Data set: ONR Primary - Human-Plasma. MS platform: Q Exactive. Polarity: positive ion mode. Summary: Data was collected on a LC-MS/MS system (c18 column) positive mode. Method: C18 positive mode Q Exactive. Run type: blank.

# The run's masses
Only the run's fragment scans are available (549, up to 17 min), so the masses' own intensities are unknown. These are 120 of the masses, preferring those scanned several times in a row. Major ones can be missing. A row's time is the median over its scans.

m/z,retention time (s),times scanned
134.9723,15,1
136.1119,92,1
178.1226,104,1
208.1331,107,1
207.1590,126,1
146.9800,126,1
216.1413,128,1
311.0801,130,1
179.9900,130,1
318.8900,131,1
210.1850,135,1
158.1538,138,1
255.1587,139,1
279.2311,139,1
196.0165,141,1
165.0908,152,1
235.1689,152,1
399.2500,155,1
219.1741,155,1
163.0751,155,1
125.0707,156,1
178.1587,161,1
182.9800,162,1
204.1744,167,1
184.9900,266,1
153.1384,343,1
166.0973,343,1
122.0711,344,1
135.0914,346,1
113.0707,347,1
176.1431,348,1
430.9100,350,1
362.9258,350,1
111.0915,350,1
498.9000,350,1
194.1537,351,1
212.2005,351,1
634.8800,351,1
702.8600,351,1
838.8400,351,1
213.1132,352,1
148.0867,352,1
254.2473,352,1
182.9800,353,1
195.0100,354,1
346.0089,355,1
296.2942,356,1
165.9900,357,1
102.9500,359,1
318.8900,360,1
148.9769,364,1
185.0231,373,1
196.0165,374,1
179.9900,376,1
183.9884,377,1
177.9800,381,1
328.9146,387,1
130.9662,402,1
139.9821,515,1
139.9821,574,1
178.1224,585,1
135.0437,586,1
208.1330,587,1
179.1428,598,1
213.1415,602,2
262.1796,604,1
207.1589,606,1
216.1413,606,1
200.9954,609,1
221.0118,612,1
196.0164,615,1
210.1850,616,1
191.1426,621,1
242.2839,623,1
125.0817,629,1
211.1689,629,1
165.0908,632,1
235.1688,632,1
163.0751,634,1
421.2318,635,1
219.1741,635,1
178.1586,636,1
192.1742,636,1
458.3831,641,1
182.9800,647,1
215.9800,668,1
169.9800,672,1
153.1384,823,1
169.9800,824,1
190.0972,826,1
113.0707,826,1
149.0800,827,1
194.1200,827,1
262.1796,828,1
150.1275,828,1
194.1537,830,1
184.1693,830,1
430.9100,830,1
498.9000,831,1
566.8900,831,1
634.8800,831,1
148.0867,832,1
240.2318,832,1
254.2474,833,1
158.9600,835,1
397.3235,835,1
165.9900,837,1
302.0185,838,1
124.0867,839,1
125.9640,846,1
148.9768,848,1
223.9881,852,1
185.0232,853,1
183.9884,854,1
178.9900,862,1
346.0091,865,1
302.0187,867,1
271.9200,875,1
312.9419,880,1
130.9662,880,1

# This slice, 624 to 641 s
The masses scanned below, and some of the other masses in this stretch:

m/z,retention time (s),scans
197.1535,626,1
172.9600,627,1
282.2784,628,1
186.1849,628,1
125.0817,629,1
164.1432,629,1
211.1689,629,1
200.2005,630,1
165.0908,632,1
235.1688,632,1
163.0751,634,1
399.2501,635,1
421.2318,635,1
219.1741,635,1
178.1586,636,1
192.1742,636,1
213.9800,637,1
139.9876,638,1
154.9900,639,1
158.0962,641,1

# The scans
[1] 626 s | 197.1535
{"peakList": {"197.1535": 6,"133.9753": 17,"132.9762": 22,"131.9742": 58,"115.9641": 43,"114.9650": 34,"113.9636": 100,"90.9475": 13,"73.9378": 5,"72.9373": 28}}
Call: Likely inorganic or metal-containing ion. Estimated probability 0.80.

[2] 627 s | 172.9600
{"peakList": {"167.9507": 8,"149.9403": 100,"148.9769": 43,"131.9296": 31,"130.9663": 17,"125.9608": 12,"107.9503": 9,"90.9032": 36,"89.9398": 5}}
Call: Likely inorganic or metal-containing ion. Estimated probability 0.80.

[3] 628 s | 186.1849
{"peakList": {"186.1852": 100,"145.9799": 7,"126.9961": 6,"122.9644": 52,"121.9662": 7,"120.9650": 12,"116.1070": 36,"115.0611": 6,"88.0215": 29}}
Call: Best ion formula, uncertain: C11H24NO+.

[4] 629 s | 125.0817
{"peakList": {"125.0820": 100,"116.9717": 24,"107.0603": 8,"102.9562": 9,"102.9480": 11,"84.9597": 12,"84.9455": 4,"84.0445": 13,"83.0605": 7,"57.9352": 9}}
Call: Not annotated.

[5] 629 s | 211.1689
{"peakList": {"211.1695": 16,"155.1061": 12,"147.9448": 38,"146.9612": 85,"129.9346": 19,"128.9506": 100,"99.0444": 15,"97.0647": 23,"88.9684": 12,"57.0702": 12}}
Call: Composition C13H23O2+; not identified further. A better scan would help confirm this. Some main peaks are unassigned, so the spectrum may be mixed.

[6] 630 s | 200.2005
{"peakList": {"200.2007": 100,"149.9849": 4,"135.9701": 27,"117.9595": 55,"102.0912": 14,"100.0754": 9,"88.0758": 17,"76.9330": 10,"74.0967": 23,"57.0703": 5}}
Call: Best ion formula, uncertain: C12H26NO+. A better scan would help confirm this.

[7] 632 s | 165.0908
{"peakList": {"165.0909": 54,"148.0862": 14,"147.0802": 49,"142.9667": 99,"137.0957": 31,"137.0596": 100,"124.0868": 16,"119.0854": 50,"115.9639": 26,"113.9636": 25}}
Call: Likely formula C10H12O2 ([M+H]+, ion C10H13O2+). Estimated probability 0.81.
Structure candidates for C10H12O2 [M+H]+, most likely first: 0.13 Thymoquinone, CC1=CC(=O)C(C(C)C)=CC1=O; 0.09 3-methyl-6-propan-2-ylcyclohexa-3,5-diene-1,2-dione, CC1=CC=C(C(C)C)C(=O)C1=O; 0.07 2-methyl-6-propan-2-ylcyclohexa-2,5-diene-1,4-dione, CC1=CC(=O)C=C(C(C)C)C1=O; 0.05 2-ethylidene-4-propan-2-ylcyclopent-4-ene-1,3-dione, CC=C1C(=O)C=C(C(C)C)C1=O; 0.04 2,6-dimethyl-2,3-dihydro-1-benzofuran-4-ol, Cc1cc(O)c2c(c1)OC(C)C2; 0.62 something else
Annotated peaks: 119.0854: C9H11+; 137.0596: C8H9O2+; 137.0957: C9H13O+; 147.0802: C10H11O+; 165.0909: precursor

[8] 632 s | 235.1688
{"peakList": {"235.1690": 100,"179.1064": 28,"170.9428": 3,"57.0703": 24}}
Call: [M+H]+ of C15H22O2; a weak lead is 3,5-Ditert-butyl-4-hydroxybenzaldehyde, CC(C)(C)c1cc(C=O)cc(C(C)(C)C)c1O or something close to it. Estimated probability 0.53.
Structure candidates for C15H22O2 [M+H]+, most likely first: 0.49 3,5-Ditert-butyl-4-hydroxybenzaldehyde, CC(C)(C)c1cc(C=O)cc(C(C)(C)C)c1O; 0.17 3,5-Di-tert-butylsalicylaldehyde, CC(C)(C)c1cc(C=O)c(O)c(C(C)(C)C)c1; 0.08 6-tert-butyl-2,2-dimethyl-3,4-dihydrochromen-7-ol, CC1(C)CCc2cc(C(C)(C)C)c(O)cc2O1; 0.26 something else
Annotated peaks: 57.0703: C4H9+; 179.1064: C11H15O2+; 235.1690: precursor

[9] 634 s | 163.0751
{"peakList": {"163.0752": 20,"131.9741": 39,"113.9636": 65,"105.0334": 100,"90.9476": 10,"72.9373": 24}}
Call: Composition C10H11O2+; not identified further. Some main peaks are unassigned, so the spectrum may be mixed.

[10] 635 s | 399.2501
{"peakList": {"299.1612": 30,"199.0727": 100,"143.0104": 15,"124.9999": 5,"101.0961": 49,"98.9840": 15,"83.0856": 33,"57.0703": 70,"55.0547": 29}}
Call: Tentatively Tri(butoxyethyl)phosphate, CCCCOCCOP(=O)(OCCOCCCC)OCCOCCCC (C18H39O7P, [M+H]+). Estimated probability 0.51. Class: Organic phosphoric acids and derivatives.
Structure candidates for C18H39O7P [M+H]+, most likely first: 0.51 Tri(butoxyethyl)phosphate, CCCCOCCOP(=O)(OCCOCCCC)OCCOCCCC; 0.49 something else
Annotated peaks: 55.0547: C4H7+; 57.0703: C4H9+; 83.0856: C6H11+; 98.9840: H4O4P+; 101.0961: C6H13O+; 124.9999: C2H6O4P+; 143.0104: C2H8O5P+; 199.0727: C6H16O5P+; 299.1612: C12H28O6P+

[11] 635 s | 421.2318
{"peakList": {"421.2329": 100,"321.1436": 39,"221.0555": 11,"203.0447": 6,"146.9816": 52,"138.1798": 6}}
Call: Elutes with scan 10, and the two masses fit one molecule, C18H39O7P, as [M+H]+ there and [M+Na]+ here. So this ion is probably C18H39NaO7P+.
Structure candidates for C18H39O7P [M+Na]+, most likely first: 0.10 Tri(butoxyethyl)phosphate, CCCCOCCOP(=O)(OCCOCCCC)OCCOCCCC; 0.90 something else
Annotated peaks: 146.9816: C2H5NaO4P+; 203.0447: C6H13NaO4P+; 221.0555: C6H15NaO5P+; 321.1436: C12H27NaO6P+; 421.2329: precursor

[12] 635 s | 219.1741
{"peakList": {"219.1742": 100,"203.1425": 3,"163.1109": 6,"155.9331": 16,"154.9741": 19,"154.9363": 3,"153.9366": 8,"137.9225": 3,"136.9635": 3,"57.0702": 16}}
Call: Likely formula C15H22O ([M+H]+, ion C15H23O+).

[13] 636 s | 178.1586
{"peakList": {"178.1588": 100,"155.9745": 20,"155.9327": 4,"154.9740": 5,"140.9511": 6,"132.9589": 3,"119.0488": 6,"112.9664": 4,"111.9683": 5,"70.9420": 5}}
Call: Best ion formula, uncertain: C12H20N+. The call may need more than this one scan.

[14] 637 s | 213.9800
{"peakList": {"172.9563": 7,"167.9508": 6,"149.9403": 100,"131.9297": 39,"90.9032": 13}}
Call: Likely inorganic or metal-containing ion. Estimated probability 0.80.

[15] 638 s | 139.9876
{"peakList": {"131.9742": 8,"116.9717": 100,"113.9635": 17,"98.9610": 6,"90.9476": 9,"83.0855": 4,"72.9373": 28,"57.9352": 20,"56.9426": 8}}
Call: Likely inorganic or metal-containing ion. Estimated probability 0.80.

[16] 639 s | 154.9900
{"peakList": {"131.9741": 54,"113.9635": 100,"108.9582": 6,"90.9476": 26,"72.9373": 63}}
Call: Likely inorganic or metal-containing ion. Estimated probability 0.80.

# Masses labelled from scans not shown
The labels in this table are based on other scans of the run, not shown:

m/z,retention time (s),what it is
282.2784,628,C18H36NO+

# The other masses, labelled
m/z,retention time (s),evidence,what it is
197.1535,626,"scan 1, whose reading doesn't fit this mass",unknown
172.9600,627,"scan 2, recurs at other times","probably an inorganic or metal-containing ion (perhaps background, or a peak's tail)"
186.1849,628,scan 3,tentatively C11H24NO+
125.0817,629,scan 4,unknown
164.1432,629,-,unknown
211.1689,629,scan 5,probably C13H23O2+ (the spectrum may be mixed)
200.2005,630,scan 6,tentatively C12H26NO+
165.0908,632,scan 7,probably C10H12O2 [M+H]+
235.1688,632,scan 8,"tentatively 3,5-Ditert-butyl-4-hydroxybenzaldehyde or an isomer, C15H22O2 [M+H]+, usually a lab contaminant"
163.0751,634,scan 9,probably C10H11O2+ (the spectrum may be mixed)
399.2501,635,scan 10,"tentatively Tri(butoxyethyl)phosphate, C18H39O7P [M+H]+, usually a lab contaminant"
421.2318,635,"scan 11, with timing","probably [M+Na]+ of the molecule that gives 399.2501 (tentatively Tri(butoxyethyl)phosphate), usually a lab contaminant"
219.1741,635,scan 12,probably C15H22O [M+H]+
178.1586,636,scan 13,tentatively C12H20N+
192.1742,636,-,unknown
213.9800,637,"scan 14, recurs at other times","probably an inorganic or metal-containing ion (perhaps background, or a peak's tail)"
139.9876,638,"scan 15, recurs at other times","probably an inorganic or metal-containing ion (perhaps background, or a peak's tail)"
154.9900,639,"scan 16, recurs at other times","probably an inorganic or metal-containing ion (perhaps background, or a peak's tail)"
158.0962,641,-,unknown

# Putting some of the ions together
- At 635 s, 2 masses probably come from one molecule, tentatively Tri(butoxyethyl)phosphate (C18H39O7P), usually a lab contaminant: 399.2501 [M+H]+ and 421.2318 [M+Na]+.